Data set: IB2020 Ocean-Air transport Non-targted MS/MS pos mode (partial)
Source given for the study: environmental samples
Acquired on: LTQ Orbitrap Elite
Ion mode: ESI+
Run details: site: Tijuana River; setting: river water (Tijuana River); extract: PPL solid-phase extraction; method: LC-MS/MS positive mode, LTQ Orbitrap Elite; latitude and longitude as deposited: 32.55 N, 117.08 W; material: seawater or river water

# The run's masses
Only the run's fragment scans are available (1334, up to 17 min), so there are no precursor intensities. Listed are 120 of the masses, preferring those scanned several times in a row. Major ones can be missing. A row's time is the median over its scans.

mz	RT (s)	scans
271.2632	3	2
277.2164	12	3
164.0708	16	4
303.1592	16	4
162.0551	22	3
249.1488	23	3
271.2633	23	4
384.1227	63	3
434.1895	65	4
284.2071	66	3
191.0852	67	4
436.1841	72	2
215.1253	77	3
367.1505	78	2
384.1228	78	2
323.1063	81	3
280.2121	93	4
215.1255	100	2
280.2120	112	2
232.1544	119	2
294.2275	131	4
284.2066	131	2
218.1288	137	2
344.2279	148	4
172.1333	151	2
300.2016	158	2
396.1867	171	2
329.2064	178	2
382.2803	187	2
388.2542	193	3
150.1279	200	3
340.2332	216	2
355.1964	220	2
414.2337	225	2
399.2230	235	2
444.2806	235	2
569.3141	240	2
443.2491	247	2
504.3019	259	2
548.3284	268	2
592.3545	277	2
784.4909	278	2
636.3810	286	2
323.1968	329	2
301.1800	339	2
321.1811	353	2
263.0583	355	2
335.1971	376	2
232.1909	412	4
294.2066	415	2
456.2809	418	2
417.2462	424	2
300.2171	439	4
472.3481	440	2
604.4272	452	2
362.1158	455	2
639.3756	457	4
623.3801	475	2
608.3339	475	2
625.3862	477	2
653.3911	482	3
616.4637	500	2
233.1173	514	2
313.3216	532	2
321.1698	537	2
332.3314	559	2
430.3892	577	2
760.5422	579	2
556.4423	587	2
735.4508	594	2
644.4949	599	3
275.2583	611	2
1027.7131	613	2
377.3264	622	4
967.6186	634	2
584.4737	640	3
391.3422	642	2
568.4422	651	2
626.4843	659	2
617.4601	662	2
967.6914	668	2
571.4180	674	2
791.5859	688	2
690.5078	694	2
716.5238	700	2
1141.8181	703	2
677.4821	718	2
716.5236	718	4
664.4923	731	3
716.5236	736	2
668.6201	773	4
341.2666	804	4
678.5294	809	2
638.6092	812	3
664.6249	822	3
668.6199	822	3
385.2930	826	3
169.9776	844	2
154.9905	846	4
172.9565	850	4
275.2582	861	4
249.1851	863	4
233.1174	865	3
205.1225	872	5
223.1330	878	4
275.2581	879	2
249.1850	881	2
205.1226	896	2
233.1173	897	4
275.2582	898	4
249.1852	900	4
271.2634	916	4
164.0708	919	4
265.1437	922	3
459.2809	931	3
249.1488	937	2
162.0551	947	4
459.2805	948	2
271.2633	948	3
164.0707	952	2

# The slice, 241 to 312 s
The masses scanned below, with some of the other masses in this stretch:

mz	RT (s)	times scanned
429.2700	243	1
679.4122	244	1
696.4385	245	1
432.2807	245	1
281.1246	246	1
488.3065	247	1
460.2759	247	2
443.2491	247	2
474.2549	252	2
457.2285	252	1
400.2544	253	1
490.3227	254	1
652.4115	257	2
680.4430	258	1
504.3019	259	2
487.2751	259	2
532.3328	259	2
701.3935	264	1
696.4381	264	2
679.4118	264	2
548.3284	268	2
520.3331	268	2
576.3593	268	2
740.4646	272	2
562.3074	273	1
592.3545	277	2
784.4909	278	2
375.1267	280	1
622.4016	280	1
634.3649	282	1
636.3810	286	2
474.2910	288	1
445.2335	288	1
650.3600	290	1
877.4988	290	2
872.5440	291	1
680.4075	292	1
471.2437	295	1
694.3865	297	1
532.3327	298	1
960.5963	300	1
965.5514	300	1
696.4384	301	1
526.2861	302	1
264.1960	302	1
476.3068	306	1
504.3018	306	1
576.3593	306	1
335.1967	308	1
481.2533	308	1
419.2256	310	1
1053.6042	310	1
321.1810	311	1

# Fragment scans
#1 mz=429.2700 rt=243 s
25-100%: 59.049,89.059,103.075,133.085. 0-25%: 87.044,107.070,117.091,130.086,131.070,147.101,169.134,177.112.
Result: [M+H]+ of C19H40O10, probably nonaethylene glycol monomethyl ether, COCCOCCOCCOCCOCCOCCOCCOCCOCCO. Confidence 0.75.
Assigned peaks: 59.049: C3H7O+; 87.044: C4H7O2+; 89.059: C4H9O2+; 103.075: C5H11O2+ (*CCOCCOC); 107.070: C4H11O3+ (*OCCOCCO); 133.085: C6H13O3+; 147.101: C7H15O3+ (*CCOCCOCCOC); 177.112: C8H17O4+
Candidates for C19H40O10 [M+H]+, with the chance of each: nonaethylene glycol monomethyl ether, COCCOCCOCCOCCOCCOCCOCCOCCOCCO, p=75%; not listed, p=25%

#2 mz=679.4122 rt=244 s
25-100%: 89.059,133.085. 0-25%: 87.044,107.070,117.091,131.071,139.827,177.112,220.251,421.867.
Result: [M+H]+ of C30H62O16, probably HO-PEG15-OH, OCCOCCOCCOCCOCCOCCOCCOCCOCCOCCOCCOCCOCCOCCOCCO. Confidence 0.86. Likely class: Organooxygen compounds.
Assigned peaks: 87.044: C4H7O2+; 89.059: C4H9O2+ (*CCOCCO); 107.070: C4H11O3+ (*OCCOCCO); 133.085: C6H13O3+ (*CCOCCOCCO); 177.112: C8H17O4+ (*CCOCCOCCOCCO)
Candidates for C30H62O16 [M+H]+, with the chance of each: HO-PEG15-OH, OCCOCCOCCOCCOCCOCCOCCOCCOCCOCCOCCOCCOCCOCCOCCO, p=86%; not listed, p=14%

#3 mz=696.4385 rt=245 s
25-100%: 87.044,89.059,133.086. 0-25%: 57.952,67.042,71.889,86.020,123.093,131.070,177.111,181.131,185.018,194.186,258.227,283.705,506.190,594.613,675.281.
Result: Appears at about the same time as scan 2, and the two masses fit one molecule, C30H62O16, as [M+H]+ there and [M+NH4]+ here. The ion is then C30H66NO16+.
Assigned peaks: 87.044: C4H7O2+; 89.059: C4H9O2+; 131.070: C6H11O3+; 133.086: C6H13O3+; 177.111: C8H17O4+

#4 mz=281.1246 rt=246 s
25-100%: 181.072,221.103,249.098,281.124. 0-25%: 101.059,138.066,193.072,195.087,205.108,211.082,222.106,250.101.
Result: C12H17N4O4+; most likely C12H16N4O4 as [M+H]+. No structure assigned. Confidence 0.99.
Assigned peaks: 101.059: C5H9O2+; 181.072: C7H9N4O2+; 195.087: C8H11N4O2+; 221.103: C10H13N4O2+; 249.098: C11H13N4O3+; 281.124: precursor
Candidates for C12H16N4O4 [M+H]+, with the chance of each: methyl 4-(3,7-dimethyl-2,6-dioxopurin-1-yl)butanoate, COC(=O)CCCn1c(=O)c2c(ncn2C)n(C)c1=O (in silico), p=22%; not listed, p=78%

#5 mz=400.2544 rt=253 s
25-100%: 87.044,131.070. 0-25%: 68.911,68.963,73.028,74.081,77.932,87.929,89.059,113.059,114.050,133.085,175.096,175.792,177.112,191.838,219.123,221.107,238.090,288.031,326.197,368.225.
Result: C17H38NO9+; most likely C17H34O9 as [M+NH4]+. No structure assigned. Confidence 0.94.
Assigned peaks: 73.028: C3H5O2+; 87.044: C4H7O2+; 89.059: C4H9O2+; 113.059: C6H9O2+; 131.070: C6H11O3+; 133.085: C6H13O3+; 175.096: C8H15O4+; 177.112: C8H17O4+; 219.123: C10H19O5+; 368.225: C16H34NO8+

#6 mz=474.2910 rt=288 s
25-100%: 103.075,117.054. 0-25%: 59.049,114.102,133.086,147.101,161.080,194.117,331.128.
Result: Tentatively COCCOCCOCCOCCOCCOCCOCCOCCOCC(=O)OC (C20H40O11, [M+NH4]+). Confidence 0.68.
Assigned peaks: 59.049: C3H7O+; 103.075: C5H11O2+; 117.054: C5H9O3+; 147.101: C7H15O3+; 161.080: C7H13O4+
Candidates for C20H40O11 [M+NH4]+, with the chance of each: COCCOCCOCCOCCOCCOCCOCCOCCOCC(=O)OC, p=68%; COCCOCCOCCOCCOCCOCCOCCOCCOCCC(=O)O, p=5%; not listed, p=27%

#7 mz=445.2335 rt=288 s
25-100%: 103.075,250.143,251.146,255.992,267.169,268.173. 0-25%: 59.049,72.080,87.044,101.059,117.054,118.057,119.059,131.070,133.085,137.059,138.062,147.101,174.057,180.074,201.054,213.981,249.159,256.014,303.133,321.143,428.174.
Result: C24H33N2O6+; most likely C24H32N2O6 as [M+H]+. No structure assigned. Some main peaks are unassigned, so the spectrum may be mixed.

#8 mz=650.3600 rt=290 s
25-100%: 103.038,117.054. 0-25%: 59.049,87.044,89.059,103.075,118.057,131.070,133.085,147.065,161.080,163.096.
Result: [M+NH4]+ of C27H52O16, probably COC(=O)COCCOCCOCCOCCOCCOCCOCCOCCOCCOCCOCCOCC(=O)O. Confidence 0.71.
Assigned peaks: 59.049: C3H7O+; 87.044: C4H7O2+; 89.059: C4H9O2+; 103.038: C4H7O3+; 117.054: C5H9O3+ (*CCOCC(=O)OC); 133.085: C6H13O3+; 147.065: C6H11O4+; 161.080: C7H13O4+ (*CCOCCOCC(=O)OC)
Candidates for C27H52O16 [M+NH4]+, with the chance of each: COC(=O)COCCOCCOCCOCCOCCOCCOCCOCCOCCOCCOCCOCC(=O)O, p=71%; not listed, p=29%

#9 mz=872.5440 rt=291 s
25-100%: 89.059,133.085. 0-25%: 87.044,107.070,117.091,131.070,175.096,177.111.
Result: [M+NH4]+ of C38H78O20, probably OCCOCCOCCOCCOCCOCCOCCOCCOCCOCCOCCOCCOCCOCCOCCOCCOCCOCCOCCO. Confidence 0.73.
Assigned peaks: 87.044: C4H7O2+; 89.059: C4H9O2+ (*CCOCCO); 107.070: C4H11O3+ (*OCCOCCO); 117.091: C6H13O2+; 131.070: C6H11O3+; 133.085: C6H13O3+ (*CCOCCOCCO); 175.096: C8H15O4+; 177.111: C8H17O4+ (*CCOCCOCCOCCO)
Candidates for C38H78O20 [M+NH4]+, with the chance of each: OCCOCCOCCOCCOCCOCCOCCOCCOCCOCCOCCOCCOCCOCCOCCOCCOCCOCCOCCO, p=73%; not listed, p=27%

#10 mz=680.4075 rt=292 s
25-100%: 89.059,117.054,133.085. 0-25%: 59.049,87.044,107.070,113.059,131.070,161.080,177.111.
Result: Tentatively COC(=O)COCCOCCOCCOCCOCCOCCOCCOCCOCCOCCOCCOCCOCCO (C29H58O16, [M+NH4]+). Confidence 0.68.
Assigned peaks: 59.049: C3H7O+; 87.044: C4H7O2+; 89.059: C4H9O2+; 117.054: C5H9O3+; 133.085: C6H13O3+; 161.080: C7H13O4+; 177.111: C8H17O4+
Candidates for C29H58O16 [M+NH4]+, with the chance of each: COC(=O)COCCOCCOCCOCCOCCOCCOCCOCCOCCOCCOCCOCCOCCO, p=68%; O=C(O)CCOCCOCCOCCOCCOCCOCCOCCOCCOCCOCCOCCOCCOCCO, p=3%; not listed, p=29%

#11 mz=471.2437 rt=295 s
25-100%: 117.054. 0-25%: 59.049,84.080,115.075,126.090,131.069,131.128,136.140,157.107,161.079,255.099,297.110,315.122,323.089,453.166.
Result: Tentative composition C20H39O12+. Confidence 0.87.
Assigned peaks: 59.049: C3H7O+; 117.054: C5H9O3+; 131.069: C6H11O3+; 161.079: C7H13O4+
Candidates for C20H38O12 [M+H]+, with the chance of each: O=C(O)CCOCCOCCOCCOCCOCCOCCOCCOCCC(=O)O, p=46%; COC(=O)COCCOCCOCCOCCOCCOCCOCCOCC(=O)OC, p=14%; COC(=O)COCCOCCOCCOCCOCCOCCOCCOCCC(=O)O, p=9%; not listed, p=31%

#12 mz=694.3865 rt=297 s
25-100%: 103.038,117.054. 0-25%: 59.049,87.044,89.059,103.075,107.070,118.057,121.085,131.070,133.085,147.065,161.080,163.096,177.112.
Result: Tentatively COC(=O)COCCOCCOCCOCCOCCOCCOCCOCCOCCOCCOCCOCCOCC(=O)O (C29H56O17, [M+NH4]+). Confidence 0.62.
Assigned peaks: 59.049: C3H7O+; 87.044: C4H7O2+; 89.059: C4H9O2+; 103.038: C4H7O3+; 117.054: C5H9O3+; 133.085: C6H13O3+; 147.065: C6H11O4+; 161.080: C7H13O4+
Candidates for C29H56O17 [M+NH4]+, with the chance of each: COC(=O)COCCOCCOCCOCCOCCOCCOCCOCCOCCOCCOCCOCCOCC(=O)O, p=62%; not listed, p=38%

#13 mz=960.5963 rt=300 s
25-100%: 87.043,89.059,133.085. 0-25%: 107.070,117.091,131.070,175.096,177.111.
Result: [M+NH4]+ of C42H86O22, probably OCCOCCOCCOCCOCCOCCOCCOCCOCCOCCOCCOCCOCCOCCOCCOCCOCCOCCOCCOCCOCCO. Confidence 0.77.
Assigned peaks: 87.043: C4H7O2+; 89.059: C4H9O2+ (*CCOCCO); 107.070: C4H11O3+ (*OCCOCCO); 117.091: C6H13O2+; 131.070: C6H11O3+; 133.085: C6H13O3+ (*CCOCCOCCO); 175.096: C8H15O4+; 177.111: C8H17O4+ (*CCOCCOCCOCCO)
Candidates for C42H86O22 [M+NH4]+, with the chance of each: OCCOCCOCCOCCOCCOCCOCCOCCOCCOCCOCCOCCOCCOCCOCCOCCOCCOCCOCCOCCOCCO, p=77%; not listed, p=23%

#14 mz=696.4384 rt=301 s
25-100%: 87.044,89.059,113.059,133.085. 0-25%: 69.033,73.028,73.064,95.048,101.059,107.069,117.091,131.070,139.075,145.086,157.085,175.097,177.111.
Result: Tentatively HO-PEG15-OH, OCCOCCOCCOCCOCCOCCOCCOCCOCCOCCOCCOCCOCCOCCOCCO (C30H62O16, [M+NH4]+). Confidence 0.54.
Assigned peaks: 73.028: C3H5O2+; 87.044: C4H7O2+; 89.059: C4H9O2+; 95.048: C6H7O+; 113.059: C6H9O2+; 117.091: C6H13O2+; 131.070: C6H11O3+; 133.085: C6H13O3+; 145.086: C7H13O3+; 157.085: C8H13O3+; 175.097: C8H15O4+; 177.111: C8H17O4+
Candidates for C30H62O16 [M+NH4]+, with the chance of each: HO-PEG15-OH, OCCOCCOCCOCCOCCOCCOCCOCCOCCOCCOCCOCCOCCOCCOCCO, p=54%; COC(COCCOCCOCCOCCOCCOCCOCCOCCOCCOCCOCCOCCOCCO)OC (in silico), p=3%; not listed, p=43%

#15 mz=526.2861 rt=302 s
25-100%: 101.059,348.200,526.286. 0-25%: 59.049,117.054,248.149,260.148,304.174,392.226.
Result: The ion is best explained as C23H44NO12+.
Assigned peaks: 101.059: C5H9O2+; 117.054: C5H9O3+; 304.174: C14H26NO6+; 348.200: C16H30NO7+; 392.226: C18H34NO8+; 526.286: precursor

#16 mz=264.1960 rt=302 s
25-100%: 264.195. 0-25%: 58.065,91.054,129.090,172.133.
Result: C16H26NO2+; most likely C16H26NO2 as [M]+. No structure assigned. Confidence 0.89.
Assigned peaks: 58.065: C3H8N+; 91.054: C7H7+; 129.090: C7H13O2+; 172.133: C9H18NO2+; 264.195: precursor
Candidates for C16H26NO2 [M]+, with the chance of each: C[N+](C)(CCCCCCC(=O)O)Cc1ccccc1 (in silico), p=18%; not listed, p=82%

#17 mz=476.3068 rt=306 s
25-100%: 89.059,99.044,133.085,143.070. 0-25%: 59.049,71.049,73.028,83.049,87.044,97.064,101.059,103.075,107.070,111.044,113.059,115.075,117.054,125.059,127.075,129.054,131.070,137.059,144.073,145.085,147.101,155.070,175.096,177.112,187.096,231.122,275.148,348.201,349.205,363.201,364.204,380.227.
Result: C20H46NO11+; most likely C20H42O11 as [M+NH4]+. No structure assigned. Confidence 0.81.
Assigned peaks: 59.049: C3H7O+; 71.049: C4H7O+; 73.028: C3H5O2+; 87.044: C4H7O2+; 89.059: C4H9O2+; 99.044: C5H7O2+; 101.059: C5H9O2+; 103.075: C5H11O2+; 111.044: C6H7O2+; 113.059: C6H9O2+; 115.075: C6H11O2+; 125.059: C7H9O2+; 131.070: C6H11O3+; 133.085: C6H13O3+; 143.070: C7H11O3+; 155.070: C8H11O3+; 175.096: C8H15O4+; 177.112: C8H17O4+; 187.096: C9H15O4+; 231.122: C11H19O5+; 363.201: C17H31O8+; 380.227: C17H34NO8+
Candidates for C20H42O11 [M+NH4]+, with the chance of each: decaethylene glycol, OCCOCCOCCOCCOCCOCCOCCOCCOCCOCCO, p=12%; not listed, p=88%

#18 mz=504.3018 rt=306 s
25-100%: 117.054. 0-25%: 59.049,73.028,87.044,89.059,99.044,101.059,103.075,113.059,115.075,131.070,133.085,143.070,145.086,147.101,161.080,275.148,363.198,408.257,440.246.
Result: C21H46NO12+; most likely C21H42O12 as [M+NH4]+. No structure assigned. Confidence 0.99.
Assigned peaks: 59.049: C3H7O+; 87.044: C4H7O2+; 89.059: C4H9O2+; 99.044: C5H7O2+; 103.075: C5H11O2+; 113.059: C6H9O2+; 117.054: C5H9O3+; 133.085: C6H13O3+; 143.070: C7H11O3+; 145.086: C7H13O3+; 161.080: C7H13O4+; 408.257: C19H38NO8+
Candidates for C21H42O12 [M+NH4]+, with the chance of each: COC(=O)COCCOCCOCCOCCOCCOCCOCCOCCOCCO, p=21%; O=C(O)CCOCCOCCOCCOCCOCCOCCOCCOCCOCCO, p=15%; not listed, p=64%

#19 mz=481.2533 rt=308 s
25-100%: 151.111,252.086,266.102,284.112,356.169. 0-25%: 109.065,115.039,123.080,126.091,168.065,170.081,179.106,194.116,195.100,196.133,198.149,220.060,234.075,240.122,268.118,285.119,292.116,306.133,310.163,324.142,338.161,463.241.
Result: Small ions: 170.081 C8H12NO3+, 168.065 C8H10NO3+, 151.111 C10H15O+, 126.091 C7H12NO+, 123.080 C8H11O+, 115.039 C5H7O3+, 109.065 C7H9O+. Tentative formulas, best first: C24H37N2O8+, score 0.29. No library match.

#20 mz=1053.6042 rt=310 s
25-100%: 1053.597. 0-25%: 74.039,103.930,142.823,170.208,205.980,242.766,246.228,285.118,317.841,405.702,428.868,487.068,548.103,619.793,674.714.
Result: Tentative composition C46H94NaO24+. This ion alone may not settle the call.

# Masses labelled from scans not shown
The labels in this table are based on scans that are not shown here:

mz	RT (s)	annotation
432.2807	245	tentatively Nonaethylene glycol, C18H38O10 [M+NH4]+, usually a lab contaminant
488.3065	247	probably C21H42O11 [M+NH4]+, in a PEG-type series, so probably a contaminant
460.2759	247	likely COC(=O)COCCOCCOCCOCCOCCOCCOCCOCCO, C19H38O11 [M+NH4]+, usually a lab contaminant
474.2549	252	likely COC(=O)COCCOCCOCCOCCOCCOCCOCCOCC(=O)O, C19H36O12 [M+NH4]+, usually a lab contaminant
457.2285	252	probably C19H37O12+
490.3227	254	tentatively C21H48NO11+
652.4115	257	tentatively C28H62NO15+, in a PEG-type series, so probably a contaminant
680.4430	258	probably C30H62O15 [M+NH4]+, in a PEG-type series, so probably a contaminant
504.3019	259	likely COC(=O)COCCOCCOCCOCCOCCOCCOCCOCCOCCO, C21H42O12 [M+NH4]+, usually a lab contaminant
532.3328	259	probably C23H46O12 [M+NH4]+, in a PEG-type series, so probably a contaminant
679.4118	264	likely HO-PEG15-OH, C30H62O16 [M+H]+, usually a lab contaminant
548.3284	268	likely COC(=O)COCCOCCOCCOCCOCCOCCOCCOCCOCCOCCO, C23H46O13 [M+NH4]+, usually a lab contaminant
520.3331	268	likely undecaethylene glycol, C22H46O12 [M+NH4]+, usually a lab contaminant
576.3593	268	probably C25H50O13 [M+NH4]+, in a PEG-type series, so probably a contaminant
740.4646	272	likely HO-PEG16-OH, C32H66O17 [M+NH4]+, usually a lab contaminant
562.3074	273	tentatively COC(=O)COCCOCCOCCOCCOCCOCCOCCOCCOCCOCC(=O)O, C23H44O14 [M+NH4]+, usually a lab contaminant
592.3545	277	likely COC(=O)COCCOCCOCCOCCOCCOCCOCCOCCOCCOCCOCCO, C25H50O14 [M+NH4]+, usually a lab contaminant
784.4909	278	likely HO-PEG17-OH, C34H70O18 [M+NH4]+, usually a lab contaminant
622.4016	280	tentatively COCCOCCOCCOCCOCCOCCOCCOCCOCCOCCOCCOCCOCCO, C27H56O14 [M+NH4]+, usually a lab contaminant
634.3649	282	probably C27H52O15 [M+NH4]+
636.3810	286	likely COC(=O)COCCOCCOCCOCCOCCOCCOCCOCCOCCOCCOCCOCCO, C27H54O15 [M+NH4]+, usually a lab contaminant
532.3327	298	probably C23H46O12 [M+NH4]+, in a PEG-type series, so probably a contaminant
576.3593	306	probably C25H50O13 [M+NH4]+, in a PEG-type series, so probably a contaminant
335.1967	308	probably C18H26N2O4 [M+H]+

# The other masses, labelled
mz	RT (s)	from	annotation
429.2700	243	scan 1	likely nonaethylene glycol monomethyl ether, C19H40O10 [M+H]+, usually a lab contaminant
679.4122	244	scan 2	likely HO-PEG15-OH, C30H62O16 [M+H]+, usually a lab contaminant
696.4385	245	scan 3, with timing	probably [M+NH4]+ of the molecule that gives 679.4122 (likely HO-PEG15-OH), usually a lab contaminant
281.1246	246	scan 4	probably C12H16N4O4 [M+H]+
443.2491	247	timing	probably [M+H]+ of the molecule that gives 460.2759 (likely COC(=O)COCCOCCOCCOCCOCCOCCOCCOCCO), usually a lab contaminant
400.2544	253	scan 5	probably C17H34O9 [M+NH4]+, in a PEG-type series, so probably a contaminant
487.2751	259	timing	probably [M+H]+ of the molecule that gives 504.3019 (likely COC(=O)COCCOCCOCCOCCOCCOCCOCCOCCOCCO), usually a lab contaminant
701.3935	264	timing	probably [M+Na]+ of the molecule that gives 679.4118 (likely HO-PEG15-OH), usually a lab contaminant
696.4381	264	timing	probably [M+NH4]+ of the molecule that gives 679.4118 (likely HO-PEG15-OH), usually a lab contaminant
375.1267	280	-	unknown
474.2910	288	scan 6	tentatively COCCOCCOCCOCCOCCOCCOCCOCCOCC(=O)OC, C20H40O11 [M+NH4]+, usually a lab contaminant
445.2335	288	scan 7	probably C24H32N2O6 [M+H]+ (the spectrum may be mixed)
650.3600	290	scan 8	likely COC(=O)COCCOCCOCCOCCOCCOCCOCCOCCOCCOCCOCCOCC(=O)O, C27H52O16 [M+NH4]+, usually a lab contaminant
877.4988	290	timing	probably [M+Na]+ of the molecule that gives 872.5440 (C38H78O20), usually a lab contaminant
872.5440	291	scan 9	likely OCCOCCOCCOCCOCCOCCOCCOCCOCCOCCOCCOCCOCCOCCOCCOCCOCCOCCOCCO, C38H78O20 [M+NH4]+, usually a lab contaminant
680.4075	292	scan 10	tentatively COC(=O)COCCOCCOCCOCCOCCOCCOCCOCCOCCOCCOCCOCCOCCO, C29H58O16 [M+NH4]+, usually a lab contaminant
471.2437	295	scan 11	tentatively C20H39O12+
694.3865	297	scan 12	tentatively COC(=O)COCCOCCOCCOCCOCCOCCOCCOCCOCCOCCOCCOCCOCC(=O)O, C29H56O17 [M+NH4]+, usually a lab contaminant
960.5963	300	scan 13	likely OCCOCCOCCOCCOCCOCCOCCOCCOCCOCCOCCOCCOCCOCCOCCOCCOCCOCCOCCOCCOCCO, C42H86O22 [M+NH4]+, usually a lab contaminant
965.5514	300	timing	probably [M+Na]+ of the molecule that gives 960.5963 (C42H86O22), usually a lab contaminant
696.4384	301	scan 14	tentatively HO-PEG15-OH, C30H62O16 [M+NH4]+, usually a lab contaminant
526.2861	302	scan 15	C23H44NO12+
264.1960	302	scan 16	probably C16H26NO2 [M]+
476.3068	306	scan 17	probably C20H42O11 [M+NH4]+
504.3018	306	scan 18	probably C21H42O12 [M+NH4]+
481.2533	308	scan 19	unknown
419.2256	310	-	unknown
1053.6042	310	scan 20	tentatively C46H94NaO24+
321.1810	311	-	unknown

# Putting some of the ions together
- At 244 s, 2 masses probably come from one molecule, likely HO-PEG15-OH (C30H62O16), usually a lab contaminant: 679.4122 [M+H]+ and 696.4385 [M+NH4]+.
- At 247 s, 2 masses probably come from one molecule, likely COC(=O)COCCOCCOCCOCCOCCOCCOCCOCCO (C19H38O11), usually a lab contaminant: 460.2759 [M+NH4]+ and 443.2491 [M+H]+.
- At 259 s, 2 masses probably come from one molecule, likely COC(=O)COCCOCCOCCOCCOCCOCCOCCOCCOCCO (C21H42O12), usually a lab contaminant: 504.3019 [M+NH4]+ and 487.2751 [M+H]+.
- At 264 s, 3 masses probably come from one molecule, likely HO-PEG15-OH (C30H62O16), usually a lab contaminant: 679.4118 [M+H]+, 701.3935 [M+Na]+ and 696.4381 [M+NH4]+.
- At 291 s, 2 masses probably come from one molecule, likely OCCOCCOCCOCCOCCOCCOCCOCCOCCOCCOCCOCCOCCOCCOCCOCCOCCOCCOCCO (C38H78O20), usually a lab contaminant: 872.5440 [M+NH4]+ and 877.4988 [M+Na]+.
- At 300 s, 2 masses probably come from one molecule, likely OCCOCCOCCOCCOCCOCCOCCOCCOCCOCCOCCOCCOCCOCCOCCOCCOCCOCCOCCOCCOCCO (C42H86O22), usually a lab contaminant: 960.5963 [M+NH4]+ and 965.5514 [M+Na]+.